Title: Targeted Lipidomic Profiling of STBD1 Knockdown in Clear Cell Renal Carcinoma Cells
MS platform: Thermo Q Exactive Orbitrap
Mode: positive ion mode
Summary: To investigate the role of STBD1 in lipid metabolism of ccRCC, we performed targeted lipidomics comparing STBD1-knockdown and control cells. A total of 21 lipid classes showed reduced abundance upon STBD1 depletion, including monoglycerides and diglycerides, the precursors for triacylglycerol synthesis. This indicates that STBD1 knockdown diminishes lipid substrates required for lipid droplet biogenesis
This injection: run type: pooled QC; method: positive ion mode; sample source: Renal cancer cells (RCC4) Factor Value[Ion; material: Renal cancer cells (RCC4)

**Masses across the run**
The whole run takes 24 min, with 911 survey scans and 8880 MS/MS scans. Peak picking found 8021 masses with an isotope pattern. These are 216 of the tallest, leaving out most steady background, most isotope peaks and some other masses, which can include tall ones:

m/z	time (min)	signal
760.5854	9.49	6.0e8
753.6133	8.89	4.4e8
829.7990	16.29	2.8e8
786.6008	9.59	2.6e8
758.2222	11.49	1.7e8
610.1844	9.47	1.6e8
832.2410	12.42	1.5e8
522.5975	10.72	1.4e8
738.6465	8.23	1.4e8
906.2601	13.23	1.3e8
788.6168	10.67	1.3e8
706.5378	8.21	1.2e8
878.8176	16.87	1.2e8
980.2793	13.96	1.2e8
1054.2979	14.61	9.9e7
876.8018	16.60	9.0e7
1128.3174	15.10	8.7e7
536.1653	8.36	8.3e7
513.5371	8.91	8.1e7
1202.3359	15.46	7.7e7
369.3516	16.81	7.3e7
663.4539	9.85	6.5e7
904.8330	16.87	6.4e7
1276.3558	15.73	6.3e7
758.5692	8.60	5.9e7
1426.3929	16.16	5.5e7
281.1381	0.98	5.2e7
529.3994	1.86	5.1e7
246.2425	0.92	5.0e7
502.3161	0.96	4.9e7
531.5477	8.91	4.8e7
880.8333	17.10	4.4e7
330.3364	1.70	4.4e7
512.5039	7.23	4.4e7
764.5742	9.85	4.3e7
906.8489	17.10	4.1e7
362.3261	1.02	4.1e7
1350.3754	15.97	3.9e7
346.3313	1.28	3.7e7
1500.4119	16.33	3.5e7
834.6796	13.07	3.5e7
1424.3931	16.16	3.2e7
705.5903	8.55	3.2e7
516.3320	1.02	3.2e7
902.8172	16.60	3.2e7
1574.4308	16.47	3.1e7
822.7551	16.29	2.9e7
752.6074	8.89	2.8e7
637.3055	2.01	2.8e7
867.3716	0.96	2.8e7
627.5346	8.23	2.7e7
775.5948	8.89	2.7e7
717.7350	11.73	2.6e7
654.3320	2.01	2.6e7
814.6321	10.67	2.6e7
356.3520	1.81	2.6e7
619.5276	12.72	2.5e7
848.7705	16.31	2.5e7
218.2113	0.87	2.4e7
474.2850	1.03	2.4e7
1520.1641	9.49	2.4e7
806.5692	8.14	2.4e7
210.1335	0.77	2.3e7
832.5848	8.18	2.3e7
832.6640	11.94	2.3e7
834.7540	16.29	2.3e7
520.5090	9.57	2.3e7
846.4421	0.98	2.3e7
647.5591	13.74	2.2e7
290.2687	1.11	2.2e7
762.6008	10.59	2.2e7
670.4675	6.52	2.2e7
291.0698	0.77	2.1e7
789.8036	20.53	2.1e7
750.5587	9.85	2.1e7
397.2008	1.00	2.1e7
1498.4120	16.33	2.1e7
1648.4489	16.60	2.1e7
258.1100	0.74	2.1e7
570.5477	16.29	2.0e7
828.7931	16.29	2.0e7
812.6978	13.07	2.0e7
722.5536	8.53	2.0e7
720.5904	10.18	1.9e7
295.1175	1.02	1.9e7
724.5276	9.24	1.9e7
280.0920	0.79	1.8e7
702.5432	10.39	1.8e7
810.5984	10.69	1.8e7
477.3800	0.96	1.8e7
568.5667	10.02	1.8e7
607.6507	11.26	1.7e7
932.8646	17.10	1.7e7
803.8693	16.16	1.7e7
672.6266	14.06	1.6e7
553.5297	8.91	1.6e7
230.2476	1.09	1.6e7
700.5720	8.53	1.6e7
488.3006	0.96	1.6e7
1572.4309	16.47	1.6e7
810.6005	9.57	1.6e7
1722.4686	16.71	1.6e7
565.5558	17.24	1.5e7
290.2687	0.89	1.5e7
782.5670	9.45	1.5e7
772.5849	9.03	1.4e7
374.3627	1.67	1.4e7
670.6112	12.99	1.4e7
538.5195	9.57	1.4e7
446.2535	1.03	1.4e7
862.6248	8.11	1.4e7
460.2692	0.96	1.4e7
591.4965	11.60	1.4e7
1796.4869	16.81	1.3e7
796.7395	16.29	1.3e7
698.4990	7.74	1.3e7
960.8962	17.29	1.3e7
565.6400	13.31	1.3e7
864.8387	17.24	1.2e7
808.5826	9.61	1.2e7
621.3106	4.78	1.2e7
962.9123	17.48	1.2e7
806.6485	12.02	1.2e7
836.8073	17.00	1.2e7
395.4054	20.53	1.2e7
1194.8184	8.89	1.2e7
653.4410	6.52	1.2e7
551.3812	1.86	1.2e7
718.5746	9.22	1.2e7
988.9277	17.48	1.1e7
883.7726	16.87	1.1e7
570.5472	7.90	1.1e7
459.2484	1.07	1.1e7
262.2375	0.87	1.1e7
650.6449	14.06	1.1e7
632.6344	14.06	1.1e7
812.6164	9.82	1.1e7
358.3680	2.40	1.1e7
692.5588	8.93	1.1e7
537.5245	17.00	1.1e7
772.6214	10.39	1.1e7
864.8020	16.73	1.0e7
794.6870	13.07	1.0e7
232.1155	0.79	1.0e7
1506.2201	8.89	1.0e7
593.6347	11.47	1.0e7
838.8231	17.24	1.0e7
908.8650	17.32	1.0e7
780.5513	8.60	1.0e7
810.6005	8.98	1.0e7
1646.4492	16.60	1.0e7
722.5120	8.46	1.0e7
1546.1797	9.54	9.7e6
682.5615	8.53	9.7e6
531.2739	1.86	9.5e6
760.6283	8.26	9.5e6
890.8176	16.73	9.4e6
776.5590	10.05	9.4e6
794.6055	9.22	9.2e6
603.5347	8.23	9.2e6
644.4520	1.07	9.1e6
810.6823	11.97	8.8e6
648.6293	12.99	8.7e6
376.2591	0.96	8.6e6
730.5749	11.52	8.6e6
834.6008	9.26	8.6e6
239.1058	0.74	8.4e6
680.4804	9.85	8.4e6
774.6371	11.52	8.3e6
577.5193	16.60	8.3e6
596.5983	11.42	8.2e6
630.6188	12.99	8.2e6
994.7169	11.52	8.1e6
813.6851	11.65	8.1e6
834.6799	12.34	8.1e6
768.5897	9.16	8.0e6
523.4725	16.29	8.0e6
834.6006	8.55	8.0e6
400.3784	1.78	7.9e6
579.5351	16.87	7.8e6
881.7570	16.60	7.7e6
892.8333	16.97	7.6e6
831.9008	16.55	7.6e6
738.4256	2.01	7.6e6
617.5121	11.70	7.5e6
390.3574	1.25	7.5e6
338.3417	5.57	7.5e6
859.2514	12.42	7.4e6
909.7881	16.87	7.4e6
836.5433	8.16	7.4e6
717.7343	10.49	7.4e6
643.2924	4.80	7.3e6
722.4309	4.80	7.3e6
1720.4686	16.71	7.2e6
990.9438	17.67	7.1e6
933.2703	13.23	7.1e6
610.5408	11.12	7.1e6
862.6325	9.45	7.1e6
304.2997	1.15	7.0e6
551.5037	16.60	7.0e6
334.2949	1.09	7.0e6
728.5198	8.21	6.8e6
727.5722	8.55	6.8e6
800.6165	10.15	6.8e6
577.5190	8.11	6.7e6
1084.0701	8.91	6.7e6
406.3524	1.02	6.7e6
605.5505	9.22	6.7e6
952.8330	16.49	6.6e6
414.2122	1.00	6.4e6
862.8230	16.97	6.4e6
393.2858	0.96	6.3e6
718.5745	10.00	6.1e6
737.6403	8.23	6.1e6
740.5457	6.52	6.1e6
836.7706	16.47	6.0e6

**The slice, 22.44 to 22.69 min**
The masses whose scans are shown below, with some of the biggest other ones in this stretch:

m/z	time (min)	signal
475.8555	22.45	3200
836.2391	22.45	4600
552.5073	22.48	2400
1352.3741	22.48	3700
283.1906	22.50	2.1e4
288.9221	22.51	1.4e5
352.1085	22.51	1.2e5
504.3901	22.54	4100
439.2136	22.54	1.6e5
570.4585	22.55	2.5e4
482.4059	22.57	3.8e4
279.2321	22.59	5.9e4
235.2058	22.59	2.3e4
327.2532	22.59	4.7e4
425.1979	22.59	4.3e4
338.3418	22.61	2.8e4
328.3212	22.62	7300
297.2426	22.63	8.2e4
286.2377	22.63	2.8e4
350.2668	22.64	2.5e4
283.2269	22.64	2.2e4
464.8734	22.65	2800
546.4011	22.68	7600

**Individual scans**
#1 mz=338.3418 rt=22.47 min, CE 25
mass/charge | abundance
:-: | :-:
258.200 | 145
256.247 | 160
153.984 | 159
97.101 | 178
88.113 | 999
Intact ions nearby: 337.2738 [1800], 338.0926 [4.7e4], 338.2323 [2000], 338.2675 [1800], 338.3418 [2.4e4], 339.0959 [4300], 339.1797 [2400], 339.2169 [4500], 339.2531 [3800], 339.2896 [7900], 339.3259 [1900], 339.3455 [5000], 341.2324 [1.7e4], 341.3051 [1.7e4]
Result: The ion is C22H44NO+. Confidence 0.92.
Chance of each structure for C22H43NO [M+H]+:
- N-pentylheptadec-9-enamide, CCCCCCCC=CCCCCCCCC(=O)NCCCCC 0.24
- not listed 0.76
Assigned peaks:
- 97.101 C7H13+
- 88.113 C5H14N+

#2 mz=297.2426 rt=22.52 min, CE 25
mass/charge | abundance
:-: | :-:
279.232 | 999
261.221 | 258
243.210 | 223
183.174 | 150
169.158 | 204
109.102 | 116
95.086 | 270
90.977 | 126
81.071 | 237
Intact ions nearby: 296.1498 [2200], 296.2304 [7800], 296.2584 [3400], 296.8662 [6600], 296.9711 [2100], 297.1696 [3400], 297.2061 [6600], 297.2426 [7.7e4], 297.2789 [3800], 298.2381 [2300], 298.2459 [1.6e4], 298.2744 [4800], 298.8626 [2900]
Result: The ion is C18H33O3+. Confidence 1.00.
Assigned peaks:
- 279.232 C18H31O2+
- 109.102 C8H13+
- 95.086 C7H11+
- 81.071 C6H9+

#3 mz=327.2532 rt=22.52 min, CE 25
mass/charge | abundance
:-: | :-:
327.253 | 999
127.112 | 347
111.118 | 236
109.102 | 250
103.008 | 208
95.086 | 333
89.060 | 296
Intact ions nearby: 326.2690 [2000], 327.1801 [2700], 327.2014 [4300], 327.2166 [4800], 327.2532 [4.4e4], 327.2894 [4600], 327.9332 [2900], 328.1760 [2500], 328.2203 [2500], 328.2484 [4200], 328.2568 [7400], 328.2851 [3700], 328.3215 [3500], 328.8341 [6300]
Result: Best ion formula, uncertain: C19H35O4+. Confidence 0.86.
Assigned peaks:
- 327.253 C19H35O4+ (precursor)
- 127.112 C8H15O+
- 111.118 C8H15+
- 109.102 C8H13+
- 95.086 C7H11+

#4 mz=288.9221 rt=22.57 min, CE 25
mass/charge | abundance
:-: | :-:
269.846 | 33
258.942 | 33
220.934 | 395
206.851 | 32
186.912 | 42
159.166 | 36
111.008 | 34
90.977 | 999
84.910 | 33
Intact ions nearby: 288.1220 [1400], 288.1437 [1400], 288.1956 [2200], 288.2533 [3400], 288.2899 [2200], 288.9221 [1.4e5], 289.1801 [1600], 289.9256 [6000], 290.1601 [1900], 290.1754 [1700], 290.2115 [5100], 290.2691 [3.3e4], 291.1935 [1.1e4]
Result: Likely inorganic or metal-containing ion. Confidence 0.80.

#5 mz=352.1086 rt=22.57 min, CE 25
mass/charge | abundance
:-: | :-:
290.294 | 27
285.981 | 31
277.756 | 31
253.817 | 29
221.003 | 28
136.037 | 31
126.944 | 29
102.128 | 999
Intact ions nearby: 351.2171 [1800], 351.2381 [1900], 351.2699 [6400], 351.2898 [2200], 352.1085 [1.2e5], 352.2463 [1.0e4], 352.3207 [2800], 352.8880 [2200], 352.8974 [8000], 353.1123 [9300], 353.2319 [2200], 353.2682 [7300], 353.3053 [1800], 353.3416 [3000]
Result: Small ions: 102.128 C6H16N+. Tentative formulas, best first: C9H22NO13+ 0.35.

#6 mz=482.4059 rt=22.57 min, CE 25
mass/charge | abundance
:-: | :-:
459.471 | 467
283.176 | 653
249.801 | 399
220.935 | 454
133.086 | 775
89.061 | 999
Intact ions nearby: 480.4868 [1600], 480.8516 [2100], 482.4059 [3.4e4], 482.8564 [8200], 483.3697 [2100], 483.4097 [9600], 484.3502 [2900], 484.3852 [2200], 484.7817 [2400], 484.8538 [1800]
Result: Likely formula C25H52O7 ([M+NH4]+, ion C25H56NO7+). Confidence 0.94. Likely class: Organooxygen compounds.
Assigned peaks:
- 283.176 C12H27O7+

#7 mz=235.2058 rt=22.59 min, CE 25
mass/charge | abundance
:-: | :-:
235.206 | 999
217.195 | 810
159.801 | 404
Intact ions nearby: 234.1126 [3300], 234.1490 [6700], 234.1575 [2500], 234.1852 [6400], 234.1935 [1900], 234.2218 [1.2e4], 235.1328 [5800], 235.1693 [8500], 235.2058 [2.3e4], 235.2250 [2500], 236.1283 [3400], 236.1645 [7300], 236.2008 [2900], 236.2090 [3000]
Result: The ion is C16H27O+. A better scan would help confirm this. Confidence 0.94.
Assigned peaks:
- 235.206 C16H27O+ (precursor)
- 217.195 C16H25+

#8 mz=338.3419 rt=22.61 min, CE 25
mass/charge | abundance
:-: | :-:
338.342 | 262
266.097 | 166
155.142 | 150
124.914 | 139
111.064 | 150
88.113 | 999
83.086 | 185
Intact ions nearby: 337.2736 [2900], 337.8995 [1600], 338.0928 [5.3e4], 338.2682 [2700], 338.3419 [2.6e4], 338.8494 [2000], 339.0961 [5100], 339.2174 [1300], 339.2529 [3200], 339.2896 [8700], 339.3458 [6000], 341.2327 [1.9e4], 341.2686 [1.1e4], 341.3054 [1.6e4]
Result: The ion is C22H44NO+. Confidence 0.91.
Chance of each structure for C22H43NO [M+H]+:
- N-pentylheptadec-9-enamide, CCCCCCCC=CCCCCCCCC(=O)NCCCCC 0.11
- not listed 0.89
Assigned peaks:
- 338.342 C22H44NO+ (precursor)
- 88.113 C5H14N+
- 83.086 C6H11+

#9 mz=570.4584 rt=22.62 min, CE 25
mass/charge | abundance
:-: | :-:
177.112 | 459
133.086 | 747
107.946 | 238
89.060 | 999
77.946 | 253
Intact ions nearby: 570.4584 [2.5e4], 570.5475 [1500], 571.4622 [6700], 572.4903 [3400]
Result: Best ion formula, uncertain: C29H64NO9+. Confidence 0.70.
Chance of each structure for C29H60O9 [M+NH4]+:
- CCCCCCCCCCCCCOCCOCCOCCOCCOCCOCCOCCOCCO 0.07
- CCCCCCCOCCOCCOCCOCCOCCOCCOCCOCCOCCCCCC 0.03
- CCCCCCCCOCCOCCOCCOCCOCCOCCOCCOCCOCCCCC 0.03
- not listed 0.87
Assigned peaks:
- 133.086 C6H13O3+
- 89.060 C4H9O2+

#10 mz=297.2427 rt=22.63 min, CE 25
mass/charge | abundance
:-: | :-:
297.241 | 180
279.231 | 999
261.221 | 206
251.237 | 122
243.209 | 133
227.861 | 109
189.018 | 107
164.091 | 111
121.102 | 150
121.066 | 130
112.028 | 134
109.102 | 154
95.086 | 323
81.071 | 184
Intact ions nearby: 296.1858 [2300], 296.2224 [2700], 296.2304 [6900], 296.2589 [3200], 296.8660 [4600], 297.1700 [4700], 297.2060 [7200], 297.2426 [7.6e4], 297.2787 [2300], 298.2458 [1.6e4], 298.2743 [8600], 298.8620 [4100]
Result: The ion is C18H33O3+. A better scan would help confirm this.

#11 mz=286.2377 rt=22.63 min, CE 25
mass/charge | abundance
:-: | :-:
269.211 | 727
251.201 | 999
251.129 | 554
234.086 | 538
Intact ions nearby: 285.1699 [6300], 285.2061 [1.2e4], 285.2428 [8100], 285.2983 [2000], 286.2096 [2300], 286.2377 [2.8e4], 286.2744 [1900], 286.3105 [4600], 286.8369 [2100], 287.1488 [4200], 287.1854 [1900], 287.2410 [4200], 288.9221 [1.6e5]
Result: The ion is C16H32NO3+.

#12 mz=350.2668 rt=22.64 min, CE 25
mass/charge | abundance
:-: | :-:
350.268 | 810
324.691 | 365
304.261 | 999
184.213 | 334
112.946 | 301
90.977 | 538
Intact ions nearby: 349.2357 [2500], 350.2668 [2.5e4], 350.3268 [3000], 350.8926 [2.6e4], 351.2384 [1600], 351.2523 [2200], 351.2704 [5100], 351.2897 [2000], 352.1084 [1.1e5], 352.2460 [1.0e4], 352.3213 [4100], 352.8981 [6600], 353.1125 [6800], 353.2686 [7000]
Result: The ion is C19H37NNaO3+. A better scan would help confirm this.

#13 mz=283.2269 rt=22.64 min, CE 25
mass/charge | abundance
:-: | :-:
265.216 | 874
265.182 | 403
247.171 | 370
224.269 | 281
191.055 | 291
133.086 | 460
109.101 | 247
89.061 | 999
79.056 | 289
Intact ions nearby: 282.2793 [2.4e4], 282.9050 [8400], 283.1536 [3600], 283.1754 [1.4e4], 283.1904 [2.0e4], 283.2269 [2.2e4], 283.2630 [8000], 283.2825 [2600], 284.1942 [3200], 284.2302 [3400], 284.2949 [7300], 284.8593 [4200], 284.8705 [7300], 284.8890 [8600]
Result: Best ion formula, uncertain: C17H31O3+. The spectrum may be mixed.

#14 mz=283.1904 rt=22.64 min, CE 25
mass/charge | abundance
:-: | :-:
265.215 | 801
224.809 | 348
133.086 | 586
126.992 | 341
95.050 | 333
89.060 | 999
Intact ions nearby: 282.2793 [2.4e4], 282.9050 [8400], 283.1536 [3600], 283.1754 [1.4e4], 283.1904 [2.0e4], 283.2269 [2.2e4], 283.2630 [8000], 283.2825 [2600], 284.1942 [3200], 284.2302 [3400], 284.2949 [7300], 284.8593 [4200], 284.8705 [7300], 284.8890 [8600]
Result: Best ion formula, uncertain: C16H27O4+. A better scan would help confirm this. Confidence 0.80. The spectrum may be mixed.
Assigned peaks:
- 95.050 C6H7O+

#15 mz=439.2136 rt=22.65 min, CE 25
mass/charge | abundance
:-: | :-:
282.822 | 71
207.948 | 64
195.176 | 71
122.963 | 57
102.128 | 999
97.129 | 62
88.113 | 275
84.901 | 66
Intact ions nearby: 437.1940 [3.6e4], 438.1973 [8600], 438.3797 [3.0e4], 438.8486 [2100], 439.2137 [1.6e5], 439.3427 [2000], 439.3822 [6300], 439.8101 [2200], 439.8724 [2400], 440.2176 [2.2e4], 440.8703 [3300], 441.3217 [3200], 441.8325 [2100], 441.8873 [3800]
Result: Small ions: 102.128 C6H16N+, 88.113 C5H14N+.

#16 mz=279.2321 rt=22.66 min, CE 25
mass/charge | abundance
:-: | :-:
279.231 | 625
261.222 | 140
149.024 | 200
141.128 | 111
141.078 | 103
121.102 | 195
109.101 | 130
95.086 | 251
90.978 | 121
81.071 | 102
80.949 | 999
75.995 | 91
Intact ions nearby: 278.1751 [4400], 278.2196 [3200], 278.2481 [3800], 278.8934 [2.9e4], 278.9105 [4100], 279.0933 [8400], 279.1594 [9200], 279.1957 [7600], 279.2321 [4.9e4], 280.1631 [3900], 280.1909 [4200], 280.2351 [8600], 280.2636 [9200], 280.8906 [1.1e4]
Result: Small ions: 141.128 C9H17O+, 121.102 C9H13+, 109.101 C8H13+, 95.086 C7H11+, 81.071 C6H9+. The spectrum may be mixed.

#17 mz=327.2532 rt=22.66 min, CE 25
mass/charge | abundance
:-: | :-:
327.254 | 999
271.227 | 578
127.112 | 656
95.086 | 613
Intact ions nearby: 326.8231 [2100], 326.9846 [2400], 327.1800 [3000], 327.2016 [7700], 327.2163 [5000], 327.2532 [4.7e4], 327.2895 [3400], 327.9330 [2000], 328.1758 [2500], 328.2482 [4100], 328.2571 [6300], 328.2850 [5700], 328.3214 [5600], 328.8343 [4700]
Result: Best ion formula, uncertain: C19H35O4+. Confidence 0.87.
Assigned peaks:
- 327.254 C19H35O4+ (precursor)
- 127.112 C8H15O+
- 95.086 C7H11+

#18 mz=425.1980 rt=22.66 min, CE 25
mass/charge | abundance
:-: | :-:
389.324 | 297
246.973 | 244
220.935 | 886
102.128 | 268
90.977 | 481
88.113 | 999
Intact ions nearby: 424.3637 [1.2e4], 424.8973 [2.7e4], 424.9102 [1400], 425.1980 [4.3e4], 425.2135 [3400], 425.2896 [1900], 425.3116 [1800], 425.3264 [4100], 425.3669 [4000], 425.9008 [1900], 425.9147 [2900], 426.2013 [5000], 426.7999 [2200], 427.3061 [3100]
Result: Small ions: 102.128 C6H16N+, 88.113 C5H14N+. The spectrum may be mixed.

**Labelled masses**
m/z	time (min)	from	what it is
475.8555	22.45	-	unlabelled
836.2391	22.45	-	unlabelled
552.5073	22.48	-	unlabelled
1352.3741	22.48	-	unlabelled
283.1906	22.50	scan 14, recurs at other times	tentatively C16H27O4+ (the spectrum may be mixed) (perhaps background, or a peak's tail)
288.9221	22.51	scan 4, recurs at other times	probably an inorganic or metal-containing ion (perhaps background, or a peak's tail)
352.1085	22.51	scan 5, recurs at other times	unlabelled (perhaps background, or a peak's tail)
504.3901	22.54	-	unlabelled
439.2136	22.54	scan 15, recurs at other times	unlabelled (perhaps background, or a peak's tail)
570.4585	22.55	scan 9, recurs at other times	tentatively C29H64NO9+ (perhaps background, or a peak's tail)
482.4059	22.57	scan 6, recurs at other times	probably C25H52O7 [M+NH4]+ (perhaps background, or a peak's tail)
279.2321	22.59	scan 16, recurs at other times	unlabelled (perhaps background, or a peak's tail)
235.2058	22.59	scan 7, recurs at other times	probably C16H27O+ (perhaps background, or a peak's tail)
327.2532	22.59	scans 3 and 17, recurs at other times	tentatively C19H35O4+ (perhaps background, or a peak's tail)
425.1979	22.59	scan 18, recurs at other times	unlabelled (perhaps background, or a peak's tail)
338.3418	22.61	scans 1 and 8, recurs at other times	C22H44NO+ (perhaps background, or a peak's tail)
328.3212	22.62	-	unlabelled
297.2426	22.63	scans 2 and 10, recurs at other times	C18H33O3+ (perhaps background, or a peak's tail)
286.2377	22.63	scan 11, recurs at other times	probably C16H32NO3+ (perhaps background, or a peak's tail)
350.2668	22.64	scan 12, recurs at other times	probably C19H37NNaO3+ (perhaps background, or a peak's tail)
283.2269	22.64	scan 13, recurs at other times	tentatively C17H31O3+ (the spectrum may be mixed) (perhaps background, or a peak's tail)
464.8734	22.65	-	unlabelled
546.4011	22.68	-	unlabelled